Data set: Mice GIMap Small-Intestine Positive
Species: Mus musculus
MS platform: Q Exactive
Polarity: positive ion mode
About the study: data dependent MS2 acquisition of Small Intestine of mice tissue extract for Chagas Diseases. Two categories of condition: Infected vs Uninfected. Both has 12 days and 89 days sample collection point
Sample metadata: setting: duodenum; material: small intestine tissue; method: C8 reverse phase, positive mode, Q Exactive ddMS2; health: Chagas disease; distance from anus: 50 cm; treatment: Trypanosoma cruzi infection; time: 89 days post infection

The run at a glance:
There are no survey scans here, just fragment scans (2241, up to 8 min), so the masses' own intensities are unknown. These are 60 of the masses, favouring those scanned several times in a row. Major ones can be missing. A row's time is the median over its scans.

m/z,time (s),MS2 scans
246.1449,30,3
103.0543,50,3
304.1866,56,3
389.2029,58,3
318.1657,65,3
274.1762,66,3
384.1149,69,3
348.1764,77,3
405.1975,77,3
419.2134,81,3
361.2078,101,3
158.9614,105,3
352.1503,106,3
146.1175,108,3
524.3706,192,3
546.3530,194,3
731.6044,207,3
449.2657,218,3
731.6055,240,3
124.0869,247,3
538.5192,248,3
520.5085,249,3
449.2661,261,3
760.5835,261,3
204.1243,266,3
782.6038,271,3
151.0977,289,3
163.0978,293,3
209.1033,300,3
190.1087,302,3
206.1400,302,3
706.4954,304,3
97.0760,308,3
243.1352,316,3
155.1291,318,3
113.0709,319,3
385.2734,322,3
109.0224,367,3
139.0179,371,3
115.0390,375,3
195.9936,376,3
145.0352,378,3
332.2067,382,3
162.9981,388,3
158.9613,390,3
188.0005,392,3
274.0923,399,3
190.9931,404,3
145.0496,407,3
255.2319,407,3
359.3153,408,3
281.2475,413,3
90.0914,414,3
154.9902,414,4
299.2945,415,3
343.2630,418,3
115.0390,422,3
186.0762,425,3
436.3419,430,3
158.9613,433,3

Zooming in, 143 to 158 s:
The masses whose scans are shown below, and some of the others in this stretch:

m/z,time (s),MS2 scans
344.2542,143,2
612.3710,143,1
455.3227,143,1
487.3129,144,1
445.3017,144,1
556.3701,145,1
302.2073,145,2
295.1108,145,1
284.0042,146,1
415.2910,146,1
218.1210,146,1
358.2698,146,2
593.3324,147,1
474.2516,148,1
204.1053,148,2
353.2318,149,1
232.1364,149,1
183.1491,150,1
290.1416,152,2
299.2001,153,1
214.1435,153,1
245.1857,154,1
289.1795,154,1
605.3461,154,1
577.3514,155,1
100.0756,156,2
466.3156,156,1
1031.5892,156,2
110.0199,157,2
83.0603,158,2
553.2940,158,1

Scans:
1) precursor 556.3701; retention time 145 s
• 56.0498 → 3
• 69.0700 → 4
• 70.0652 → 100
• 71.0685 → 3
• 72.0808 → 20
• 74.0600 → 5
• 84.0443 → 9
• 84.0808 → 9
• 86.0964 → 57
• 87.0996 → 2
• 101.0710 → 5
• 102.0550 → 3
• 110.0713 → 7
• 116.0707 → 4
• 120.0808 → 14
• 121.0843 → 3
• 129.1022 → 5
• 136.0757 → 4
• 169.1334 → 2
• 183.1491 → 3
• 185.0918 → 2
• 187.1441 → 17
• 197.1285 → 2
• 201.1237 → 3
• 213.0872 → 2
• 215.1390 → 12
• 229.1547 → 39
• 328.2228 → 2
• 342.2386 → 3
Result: Ion C27H50N5O7+, likely [M+H]+ of C27H49N5O7; structure open. Estimated probability 0.96. Class: Polypeptides.
Peak formulas, by exact mass:
- 229.1547 C11H21N2O3+
- 215.1390 C10H19N2O3+
- 187.1441 C9H19N2O2+
- 129.1022 C6H13N2O+
- 120.0808 C8H10N+
- 110.0713 C5H8N3+
- 101.0710 C4H9N2O+
- 86.0964 C5H12N+
- 84.0808 C5H10N+
- 84.0443 C4H6NO+
- 74.0600 C3H8NO+
- 72.0808 C4H10N+
- 70.0652 C4H8N+

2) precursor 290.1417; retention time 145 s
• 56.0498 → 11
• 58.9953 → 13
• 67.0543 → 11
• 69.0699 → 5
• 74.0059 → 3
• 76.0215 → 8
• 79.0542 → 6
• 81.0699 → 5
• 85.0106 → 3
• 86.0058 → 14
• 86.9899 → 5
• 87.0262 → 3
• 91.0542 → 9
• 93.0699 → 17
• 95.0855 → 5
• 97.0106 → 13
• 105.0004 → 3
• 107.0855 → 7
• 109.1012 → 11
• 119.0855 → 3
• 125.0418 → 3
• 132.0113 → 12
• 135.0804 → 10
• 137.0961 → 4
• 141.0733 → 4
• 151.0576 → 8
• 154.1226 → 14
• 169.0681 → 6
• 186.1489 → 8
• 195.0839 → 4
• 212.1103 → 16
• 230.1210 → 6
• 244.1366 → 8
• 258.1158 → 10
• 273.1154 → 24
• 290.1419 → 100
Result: Ion C13H24NO4S+, likely [M+H]+ of C13H23NO4S; structure open. Estimated probability 0.99. Class: Carboxylic acids and derivatives.
Chance of each structure for C13H23NO4S [M+H]+:
- COC(=O)CCCCCCCC1NC(C(=O)O)CS1 (in silico) 19%
- other 81%
Peak formulas, by exact mass:
- 290.1419 C13H24NO4S+ (precursor)
- 273.1154 C13H21O4S+ (NH3 lost)
- 258.1158 C12H20NO3S+ (CH4O lost)
- 244.1366 C12H22NO2S+ (CH2O2 lost)
- 230.1210 C11H20NO2S+ (C2H4O2 lost)
- 212.1103 C11H18NOS+ (C2H6O3 lost)
- 195.0839 C11H15OS+
- 186.1489 C10H20NO2+ (C3H4O2S lost)
- 169.0681 C9H13OS+ (C4H11NO3 lost)
- 154.1226 C9H16NO+ (C4H8O3S lost)
- 151.0576 C9H11S+
- 141.0733 C8H13S+ (C5H11NO4 lost)
- 137.0961 C9H13O+ (C4H11NO3S lost)
- 135.0804 C9H11O+
- 132.0113 C4H6NO2S+ (C9H18O2 lost)
- 125.0418 C7H9S+ (C6H15NO4 lost)
- 119.0855 C9H11+
- 109.1012 C8H13+ (C5H11NO4S lost)
- 107.0855 C8H11+ (C5H13NO4S lost)
- 105.0004 C3H5O2S+ (C10H19NO2 lost)
- 97.0106 C5H5S+ (C8H19NO4 lost)
- 95.0855 C7H11+ (C6H13NO4S lost)
- 93.0699 C7H9+ (C6H15NO4S lost)
- 91.0542 C7H7+
- 87.0262 C4H7S+
- 86.9899 C3H3OS+
- 86.0058 C3H4NS+
- 85.0106 C4H5S+
- 81.0699 C6H9+
- 79.0542 C6H7+
- 76.0215 C2H6NS+
- 74.0059 C2H4NS+
- 69.0699 C5H9+
- 67.0543 C5H7+
- 58.9953 C2H3S+
- 56.0498 C3H6N+

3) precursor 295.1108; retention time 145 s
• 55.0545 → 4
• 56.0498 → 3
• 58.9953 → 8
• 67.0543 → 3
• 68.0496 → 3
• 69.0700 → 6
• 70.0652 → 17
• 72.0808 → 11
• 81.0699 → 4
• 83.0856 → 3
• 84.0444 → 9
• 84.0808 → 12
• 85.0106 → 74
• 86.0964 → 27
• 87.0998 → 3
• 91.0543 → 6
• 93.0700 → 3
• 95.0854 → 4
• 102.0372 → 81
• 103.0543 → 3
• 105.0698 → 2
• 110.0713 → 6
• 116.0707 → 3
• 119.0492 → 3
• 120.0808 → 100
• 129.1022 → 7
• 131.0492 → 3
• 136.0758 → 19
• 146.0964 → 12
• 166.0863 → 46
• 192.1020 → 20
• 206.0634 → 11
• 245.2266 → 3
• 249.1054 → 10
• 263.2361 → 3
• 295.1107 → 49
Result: Ion C14H19N2O3S+, likely [M+H]+ of C14H18N2O3S; structure open. Estimated probability 0.97. Class: Carboxylic acids and derivatives.
Peak formulas, by exact mass:
- 295.1107 C14H19N2O3S+ (precursor)
- 249.1054 C13H17N2OS+ (CH2O2 lost)
- 206.0634 C11H12NOS+ (C3H7NO2 lost)
- 192.1020 C11H14NO2+ (C3H5NOS lost)
- 166.0863 C9H12NO2+ (C5H7NOS lost)
- 146.0964 C10H12N+ (C4H7NO3S lost)
- 136.0758 C8H10NO+ (C6H9NO2S lost)
- 129.1022 C6H13N2O+ (C8H6O2S lost)
- 120.0808 C8H10N+ (C6H9NO3S lost)
- 102.0372 C4H8NS+ (C10H11NO3 lost)
- 91.0543 C7H7+
- 86.0964 C5H12N+
- 85.0106 C4H5S+
- 84.0808 C5H10N+
- 84.0444 C4H6NO+
- 81.0699 C6H9+
- 72.0808 C4H10N+
- 70.0652 C4H8N+
- 69.0700 C5H9+
- 58.9953 C2H3S+

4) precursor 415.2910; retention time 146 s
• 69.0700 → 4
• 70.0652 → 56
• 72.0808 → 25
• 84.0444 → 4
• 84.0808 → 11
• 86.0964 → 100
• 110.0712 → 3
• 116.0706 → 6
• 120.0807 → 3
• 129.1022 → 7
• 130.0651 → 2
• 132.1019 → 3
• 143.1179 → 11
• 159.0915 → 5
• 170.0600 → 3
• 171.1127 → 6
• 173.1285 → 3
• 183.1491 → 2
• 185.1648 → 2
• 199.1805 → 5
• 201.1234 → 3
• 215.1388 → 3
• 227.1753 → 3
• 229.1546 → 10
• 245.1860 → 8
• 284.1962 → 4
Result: Ion C20H39N4O5+, likely [M+H]+ of C20H38N4O5; structure open. Estimated probability 0.98.
Peak formulas, by exact mass:
- 245.1860 C12H25N2O3+ (C8H14N2O2 lost)
- 229.1546 C11H21N2O3+ (C9H18N2O2 lost)
- 199.1805 C11H23N2O+
- 171.1127 C8H15N2O2+
- 159.0915 C10H11N2+
- 143.1179 C7H15N2O+
- 129.1022 C6H13N2O+
- 116.0706 C5H10NO2+
- 86.0964 C5H12N+
- 84.0808 C5H10N+
- 84.0444 C4H6NO+
- 72.0808 C4H10N+
- 70.0652 C4H8N+
- 69.0700 C5H9+

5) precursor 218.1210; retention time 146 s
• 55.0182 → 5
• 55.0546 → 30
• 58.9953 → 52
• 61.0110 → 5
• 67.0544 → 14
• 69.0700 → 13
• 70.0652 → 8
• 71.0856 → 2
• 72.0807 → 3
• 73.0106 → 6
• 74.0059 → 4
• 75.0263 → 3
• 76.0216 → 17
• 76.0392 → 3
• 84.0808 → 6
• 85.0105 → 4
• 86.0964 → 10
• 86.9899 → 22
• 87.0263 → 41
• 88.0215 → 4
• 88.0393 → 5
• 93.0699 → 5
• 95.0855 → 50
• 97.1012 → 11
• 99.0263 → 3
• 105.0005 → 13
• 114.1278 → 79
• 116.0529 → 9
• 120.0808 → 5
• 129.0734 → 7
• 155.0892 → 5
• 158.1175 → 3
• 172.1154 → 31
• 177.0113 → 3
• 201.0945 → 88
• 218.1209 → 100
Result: Ion C10H20NO2S+, likely [M+H]+ of C10H19NO2S; structure open. Estimated probability 0.99. Class: Carboxylic acids and derivatives.
Chance of each structure for C10H19NO2S [M+H]+:
- 2-hexyl-1,3-thiazolidine-4-carboxylic acid, CCCCCCC1NC(C(=O)O)CS1 38%
- other 62%
Peak formulas, by exact mass:
- 218.1209 C10H20NO2S+ (precursor)
- 201.0945 C10H17O2S+ (NH3 lost)
- 172.1154 C9H18NS+ (CH2O2 lost)
- 155.0892 C9H15S+ (CH5NO2 lost)
- 129.0734 C7H13S+ (C3H7NO2 lost)
- 120.0808 C8H10N+
- 116.0529 C5H10NS+ (C5H10O2 lost)
- 114.1278 C7H16N+ (C3H4O2S lost)
- 105.0005 C3H5O2S+ (C7H15N lost)
- 97.1012 C7H13+ (C3H7NO2S lost)
- 95.0855 C7H11+ (C3H9NO2S lost)
- 93.0699 C7H9+
- 88.0393 C3H6NO2+ (C7H14S lost)
- 88.0215 C3H6NS+ (C7H14O2 lost)
- 87.0263 C4H7S+ (C6H13NO2 lost)
- 86.9899 C3H3OS+ (C7H17NO lost)
- 86.0964 C5H12N+ (C5H8O2S lost)
- 85.0105 C4H5S+ (C6H15NO2 lost)
- 84.0808 C5H10N+ (C5H10O2S lost)
- 76.0216 C2H6NS+ (C8H14O2 lost)
- 74.0059 C2H4NS+ (C8H16O2 lost)
- 73.0106 C3H5S+ (C7H15NO2 lost)
- 70.0652 C4H8N+ (C6H12O2S lost)
- 69.0700 C5H9+ (C5H11NO2S lost)
- 67.0544 C5H7+ (C5H13NO2S lost)
- 61.0110 C2H5S+ (C8H15NO2 lost)
- 58.9953 C2H3S+ (C8H17NO2 lost)
- 55.0546 C4H7+ (C6H13NO2S lost)
- 55.0182 C3H3O+ (C7H17NOS lost)

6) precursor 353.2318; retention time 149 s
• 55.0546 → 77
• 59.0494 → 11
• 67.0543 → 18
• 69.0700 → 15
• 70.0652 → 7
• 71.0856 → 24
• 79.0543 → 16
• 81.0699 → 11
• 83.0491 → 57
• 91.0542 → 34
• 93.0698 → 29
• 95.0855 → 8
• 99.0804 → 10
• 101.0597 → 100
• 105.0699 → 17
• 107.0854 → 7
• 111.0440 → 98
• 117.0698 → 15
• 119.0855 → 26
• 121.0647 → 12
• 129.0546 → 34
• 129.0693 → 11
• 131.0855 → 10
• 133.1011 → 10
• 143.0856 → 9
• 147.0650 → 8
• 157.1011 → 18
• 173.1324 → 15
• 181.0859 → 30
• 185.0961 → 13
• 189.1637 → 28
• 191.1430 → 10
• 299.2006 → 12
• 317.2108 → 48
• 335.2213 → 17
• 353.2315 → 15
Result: Composition C20H33O5+; not identified further. Estimated probability 1.00.
Peak formulas, by exact mass:
- 353.2315 C20H33O5+ (precursor)
- 335.2213 C20H31O4+ (H2O lost)
- 317.2108 C20H29O3+ (2 H2O lost)
- 299.2006 C20H27O2+ (3 H2O lost)
- 191.1430 C13H19O+ (C7H14O4 lost)
- 189.1637 C14H21+ (C6H12O5 lost)
- 185.0961 C13H13O+
- 181.0859 C10H13O3+ (C10H20O2 lost)
- 173.1324 C13H17+ (C7H16O5 lost)
- 157.1011 C12H13+
- 147.0650 C6H11O4+
- 143.0856 C11H11+
- 133.1011 C10H13+
- 131.0855 C10H11+
- 129.0693 C10H9+
- 129.0546 C6H9O3+
- 121.0647 C8H9O+
- 119.0855 C9H11+
- 117.0698 C9H9+
- 111.0440 C6H7O2+
- 107.0854 C8H11+
- 105.0699 C8H9+
- 101.0597 C5H9O2+
- 99.0804 C6H11O+
- 95.0855 C7H11+
- 93.0698 C7H9+
- 91.0542 C7H7+
- 83.0491 C5H7O+
- 81.0699 C6H9+
- 79.0543 C6H7+
- 71.0856 C5H11+
- 69.0700 C5H9+
- 67.0543 C5H7+
- 59.0494 C3H7O+
- 55.0546 C4H7+

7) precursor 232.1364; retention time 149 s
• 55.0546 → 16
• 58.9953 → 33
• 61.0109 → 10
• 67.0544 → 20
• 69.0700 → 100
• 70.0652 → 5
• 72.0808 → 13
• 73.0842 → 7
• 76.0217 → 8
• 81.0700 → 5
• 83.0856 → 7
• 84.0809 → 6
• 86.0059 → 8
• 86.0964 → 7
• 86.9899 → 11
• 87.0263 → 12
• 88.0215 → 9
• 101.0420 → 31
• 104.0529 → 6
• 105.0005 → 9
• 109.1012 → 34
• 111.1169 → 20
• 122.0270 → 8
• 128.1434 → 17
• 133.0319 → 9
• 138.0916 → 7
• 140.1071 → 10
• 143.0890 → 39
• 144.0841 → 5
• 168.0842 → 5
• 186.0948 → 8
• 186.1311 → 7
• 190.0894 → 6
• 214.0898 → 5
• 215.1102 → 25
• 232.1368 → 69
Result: Ion C11H22NO2S+, likely [M+H]+ of C11H21NO2S; structure open. Estimated probability 0.94. Class: Carboxylic acids and derivatives.
Chance of each structure for C11H21NO2S [M+H]+:
- 2-heptan-3-yl-1,3-thiazolidine-4-carboxylic acid, CCCCC(CC)C1NC(C(=O)O)CS1 29%
- 2-heptyl-1,3-thiazolidine-4-carboxylic acid, CCCCCCCC1NC(C(=O)O)CS1 18%
- CCCCCC(C)C1NC(C(=O)O)CS1 (in silico) 3%
- other 50%
Peak formulas, by exact mass:
- 232.1368 C11H22NO2S+ (precursor)
- 215.1102 C11H19O2S+ (NH3 lost)
- 190.0894 C8H16NO2S+ (C3H6 lost)
- 186.1311 C10H20NS+ (CH2O2 lost)
- 186.0948 C9H16NOS+ (C2H6O lost)
- 168.0842 C9H14NS+
- 144.0841 C7H14NS+ (C4H8O2 lost)
- 143.0890 C8H15S+ (C3H7NO2 lost)
- 140.1071 C8H14NO+ (C3H8OS lost)
- 138.0916 C8H12NO+
- 133.0319 C5H9O2S+ (C6H13N lost)
- 128.1434 C8H18N+ (C3H4O2S lost)
- 122.0270 C3H8NO2S+ (C8H14 lost)
- 111.1169 C8H15+ (C3H7NO2S lost)
- 109.1012 C8H13+ (C3H9NO2S lost)
- 105.0005 C3H5O2S+ (C8H17N lost)
- 104.0529 C4H10NS+ (C7H12O2 lost)
- 101.0420 C5H9S+ (C6H13NO2 lost)
- 88.0215 C3H6NS+ (C8H16O2 lost)
- 87.0263 C4H7S+ (C7H15NO2 lost)
- 86.9899 C3H3OS+ (C8H19NO lost)
- 86.0964 C5H12N+ (C6H10O2S lost)
- 86.0059 C3H4NS+ (C8H18O2 lost)
- 84.0809 C5H10N+ (C6H12O2S lost)
- 83.0856 C6H11+ (C5H11NO2S lost)
- 81.0700 C6H9+ (C5H13NO2S lost)
- 76.0217 C2H6NS+ (C9H16O2 lost)
- 72.0808 C4H10N+ (C7H12O2S lost)
- 70.0652 C4H8N+ (C7H14O2S lost)
- 69.0700 C5H9+ (C6H13NO2S lost)
- 67.0544 C5H7+ (C6H15NO2S lost)
- 61.0109 C2H5S+ (C9H17NO2 lost)
- 58.9953 C2H3S+ (C9H19NO2 lost)
- 55.0546 C4H7+ (C7H15NO2S lost)

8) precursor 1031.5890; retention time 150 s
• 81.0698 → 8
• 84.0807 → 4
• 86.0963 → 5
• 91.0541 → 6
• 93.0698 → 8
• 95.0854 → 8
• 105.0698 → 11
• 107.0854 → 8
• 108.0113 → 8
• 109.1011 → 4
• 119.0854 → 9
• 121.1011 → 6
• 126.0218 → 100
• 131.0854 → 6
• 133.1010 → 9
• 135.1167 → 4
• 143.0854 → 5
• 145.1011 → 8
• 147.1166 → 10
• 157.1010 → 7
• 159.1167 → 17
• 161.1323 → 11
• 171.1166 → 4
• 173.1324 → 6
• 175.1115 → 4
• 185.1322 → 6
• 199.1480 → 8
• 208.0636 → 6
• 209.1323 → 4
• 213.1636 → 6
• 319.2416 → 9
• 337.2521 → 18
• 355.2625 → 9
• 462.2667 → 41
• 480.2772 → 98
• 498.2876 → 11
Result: Composition C52H91N2O14S2+; not identified further. Estimated probability 1.00.
Peak formulas, by exact mass:
- 462.2667 C26H40NO4S+
- 355.2625 C24H35O2+
- 213.1636 C16H21+
- 208.0636 C7H14NO4S+
- 199.1480 C15H19+
- 185.1322 C14H17+
- 173.1324 C13H17+
- 171.1166 C13H15+
- 161.1323 C12H17+
- 159.1167 C12H15+
- 157.1010 C12H13+
- 147.1166 C11H15+
- 145.1011 C11H13+
- 143.0854 C11H11+
- 135.1167 C10H15+
- 133.1010 C10H13+
- 131.0854 C10H11+
- 126.0218 C2H8NO3S+
- 121.1011 C9H13+
- 119.0854 C9H11+
- 108.0113 C2H6NO2S+
- 107.0854 C8H11+
- 105.0698 C8H9+
- 95.0854 C7H11+
- 93.0698 C7H9+
- 91.0541 C7H7+
- 86.0963 C5H12N+
- 84.0807 C5H10N+
- 81.0698 C6H9+

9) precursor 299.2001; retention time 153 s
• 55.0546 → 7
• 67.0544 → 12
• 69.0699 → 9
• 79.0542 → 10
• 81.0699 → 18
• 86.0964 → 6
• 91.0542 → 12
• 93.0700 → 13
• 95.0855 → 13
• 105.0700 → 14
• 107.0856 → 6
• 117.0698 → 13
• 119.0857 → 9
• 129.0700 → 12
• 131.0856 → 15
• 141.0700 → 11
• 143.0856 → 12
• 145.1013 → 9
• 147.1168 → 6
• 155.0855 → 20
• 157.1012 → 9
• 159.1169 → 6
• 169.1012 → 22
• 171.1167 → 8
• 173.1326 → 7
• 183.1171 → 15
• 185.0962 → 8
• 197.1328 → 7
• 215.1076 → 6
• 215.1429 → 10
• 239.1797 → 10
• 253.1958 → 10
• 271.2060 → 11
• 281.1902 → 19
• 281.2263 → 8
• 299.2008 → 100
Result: Precursor ion composition C20H27O2+; no structure assigned.
Peak formulas, by exact mass:
- 299.2008 C20H27O2+ (precursor)
- 281.1902 C20H25O+ (H2O lost)
- 271.2060 C19H27O+ (CO lost)
- 253.1958 C19H25+ (CH2O2 lost)
- 239.1797 C18H23+ (C2H4O2 lost)
- 215.1429 C15H19O+ (C5H8O lost)
- 215.1076 C14H15O2+ (C6H12 lost)
- 197.1328 C15H17+ (C5H10O2 lost)
- 185.0962 C13H13O+ (C7H14O lost)
- 183.1171 C14H15+ (C6H12O2 lost)
- 173.1326 C13H17+ (C7H10O2 lost)
- 171.1167 C13H15+ (C7H12O2 lost)
- 169.1012 C13H13+ (C7H14O2 lost)
- 159.1169 C12H15+ (C8H12O2 lost)
- 157.1012 C12H13+ (C8H14O2 lost)
- 155.0855 C12H11+ (C8H16O2 lost)
- 147.1168 C11H15+ (C9H12O2 lost)
- 145.1013 C11H13+ (C9H14O2 lost)
- 143.0856 C11H11+ (C9H16O2 lost)
- 141.0700 C11H9+ (C9H18O2 lost)
- 131.0856 C10H11+ (C10H16O2 lost)
- 129.0700 C10H9+ (C10H18O2 lost)
- 119.0857 C9H11+ (C11H16O2 lost)
- 117.0698 C9H9+ (C11H18O2 lost)
- 107.0856 C8H11+ (C12H16O2 lost)
- 105.0700 C8H9+ (C12H18O2 lost)
- 95.0855 C7H11+
- 93.0700 C7H9+
- 91.0542 C7H7+
- 81.0699 C6H9+
- 79.0542 C6H7+
- 69.0699 C5H9+
- 67.0544 C5H7+
- 55.0546 C4H7+

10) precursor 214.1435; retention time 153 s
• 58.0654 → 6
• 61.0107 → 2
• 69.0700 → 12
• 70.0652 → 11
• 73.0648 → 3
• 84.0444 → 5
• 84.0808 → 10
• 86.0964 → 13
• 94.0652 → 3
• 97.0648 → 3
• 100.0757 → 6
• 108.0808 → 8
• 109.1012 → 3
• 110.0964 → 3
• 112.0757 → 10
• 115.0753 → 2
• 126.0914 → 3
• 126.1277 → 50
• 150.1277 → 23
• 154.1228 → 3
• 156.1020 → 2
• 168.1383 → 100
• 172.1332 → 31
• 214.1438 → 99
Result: Ion C11H20NO3+, likely [M+H]+ of C11H19NO3; structure open. Estimated probability 0.97.
Chance of each structure for C11H19NO3 [M+H]+:
- 4-methyl-2-[[(Z)-4-oxopent-2-en-2-yl]amino]pentanoic acid, CC(=O)C=C(C)NC(CC(C)C)C(=O)O 30%
- CCC(C)C(NC(C)=CC(C)=O)C(=O)O (in silico) 3%
- other 67%
Peak formulas, by exact mass:
- 214.1438 C11H20NO3+ (precursor)
- 172.1332 C9H18NO2+ (C2H2O lost)
- 168.1383 C10H18NO+ (CH2O2 lost)
- 150.1277 C10H16N+ (CH2O2 + H2O lost)
- 126.1277 C8H16N+ (C3H4O3 lost)
- 112.0757 C6H10NO+ (C5H10O2 lost)
- 108.0808 C7H10N+ (C4H10O3 lost)
- 100.0757 C5H10NO+ (C6H10O2 lost)
- 86.0964 C5H12N+ (C6H8O3 lost)
- 84.0808 C5H10N+ (C6H10O3 lost)
- 84.0444 C4H6NO+ (C7H14O2 lost)
- 70.0652 C4H8N+ (C7H12O3 lost)
- 69.0700 C5H9+ (C6H11NO3 lost)
- 58.0654 C3H8N+ (C8H12O3 lost)

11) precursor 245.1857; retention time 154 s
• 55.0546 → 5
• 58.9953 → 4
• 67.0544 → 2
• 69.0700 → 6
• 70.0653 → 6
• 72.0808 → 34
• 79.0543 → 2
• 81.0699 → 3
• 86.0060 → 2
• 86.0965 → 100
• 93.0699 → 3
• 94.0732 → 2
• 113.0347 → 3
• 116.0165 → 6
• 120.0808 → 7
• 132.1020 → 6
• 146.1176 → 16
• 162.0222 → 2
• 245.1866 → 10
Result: C12H24N2O3, [M+H]+: H-Leu-Ile-OH or an isomer (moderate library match). CCC(C)C(NC(=O)C(N)CC(C)C)C(=O)O. (Organic acids and derivatives / Carboxylic acids and derivatives).
Peak formulas, by exact mass:
- 245.1866 C12H25N2O3+ (precursor)
- 146.1176 C7H16NO2+ (C5H9NO lost)
- 132.1020 C6H14NO2+ (C6H11NO lost)
- 120.0808 C8H10N+
- 86.0965 C5H12N+ (C7H13NO3 lost)
- 72.0808 C4H10N+ (C8H15NO3 lost)
- 70.0653 C4H8N+ (C8H17NO3 lost)
- 69.0700 C5H9+ (C7H16N2O3 lost)
- 55.0546 C4H7+ (C8H18N2O3 lost)

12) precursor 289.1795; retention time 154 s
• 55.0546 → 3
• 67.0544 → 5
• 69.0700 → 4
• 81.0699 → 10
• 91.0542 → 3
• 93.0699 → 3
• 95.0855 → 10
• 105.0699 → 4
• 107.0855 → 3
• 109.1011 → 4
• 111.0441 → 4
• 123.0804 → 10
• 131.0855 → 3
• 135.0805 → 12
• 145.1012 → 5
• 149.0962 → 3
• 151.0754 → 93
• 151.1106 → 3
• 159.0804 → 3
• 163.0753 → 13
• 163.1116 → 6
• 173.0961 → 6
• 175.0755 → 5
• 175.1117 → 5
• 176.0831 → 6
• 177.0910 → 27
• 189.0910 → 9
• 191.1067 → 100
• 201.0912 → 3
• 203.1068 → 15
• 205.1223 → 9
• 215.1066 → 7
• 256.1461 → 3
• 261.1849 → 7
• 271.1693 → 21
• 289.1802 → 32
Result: Composition C18H25O3+; not identified further. Estimated probability 0.99.
Peak formulas, by exact mass:
- 289.1802 C18H25O3+ (precursor)
- 271.1693 C18H23O2+ (H2O lost)
- 261.1849 C17H25O2+ (CO lost)
- 215.1066 C14H15O2+ (C4H10O lost)
- 205.1223 C13H17O2+ (C5H8O lost)
- 203.1068 C13H15O2+ (C5H10O lost)
- 191.1067 C12H15O2+ (C6H10O lost)
- 189.0910 C12H13O2+ (C6H12O lost)
- 177.0910 C11H13O2+ (C7H12O lost)
- 175.1117 C12H15O+ (C6H10O2 lost)
- 175.0755 C11H11O2+ (C7H14O lost)
- 173.0961 C12H13O+ (C6H12O2 lost)
- 163.1116 C11H15O+ (C7H10O2 lost)
- 163.0753 C10H11O2+ (C8H14O lost)
- 151.0754 C9H11O2+ (C9H14O lost)
- 145.1012 C11H13+ (C7H12O3 lost)
- 135.0805 C9H11O+ (C9H14O2 lost)
- 123.0804 C8H11O+ (C10H14O2 lost)
- 109.1011 C8H13+ (C10H12O3 lost)
- 105.0699 C8H9+ (C10H16O3 lost)
- 95.0855 C7H11+ (C11H14O3 lost)
- 81.0699 C6H9+
- 67.0544 C5H7+

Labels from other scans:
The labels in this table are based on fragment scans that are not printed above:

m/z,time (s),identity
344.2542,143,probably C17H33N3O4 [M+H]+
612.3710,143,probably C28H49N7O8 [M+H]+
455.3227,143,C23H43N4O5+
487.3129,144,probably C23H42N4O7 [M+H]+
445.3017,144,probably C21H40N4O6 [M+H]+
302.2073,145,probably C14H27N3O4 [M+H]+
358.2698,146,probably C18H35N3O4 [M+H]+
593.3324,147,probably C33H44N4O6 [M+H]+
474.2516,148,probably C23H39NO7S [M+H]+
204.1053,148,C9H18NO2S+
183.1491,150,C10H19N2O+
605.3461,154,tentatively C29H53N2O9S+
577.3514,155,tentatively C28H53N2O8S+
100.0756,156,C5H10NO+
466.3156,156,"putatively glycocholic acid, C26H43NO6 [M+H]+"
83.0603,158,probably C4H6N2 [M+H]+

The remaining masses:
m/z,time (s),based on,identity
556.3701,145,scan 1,probably C27H49N5O7 [M+H]+
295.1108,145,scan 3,probably C14H18N2O3S [M+H]+
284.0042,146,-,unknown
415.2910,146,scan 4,probably C20H38N4O5 [M+H]+
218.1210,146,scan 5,probably C10H19NO2S [M+H]+
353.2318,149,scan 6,C20H33O5+
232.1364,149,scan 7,probably C11H21NO2S [M+H]+
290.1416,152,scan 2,probably C13H23NO4S [M+H]+
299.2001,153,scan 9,C20H27O2+
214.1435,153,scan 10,probably C11H19NO3 [M+H]+
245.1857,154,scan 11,"tentatively H-Leu-Ile-OH or an isomer, C12H24N2O3 [M+H]+"
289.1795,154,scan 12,C18H25O3+
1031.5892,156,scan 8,C52H91N2O14S2+
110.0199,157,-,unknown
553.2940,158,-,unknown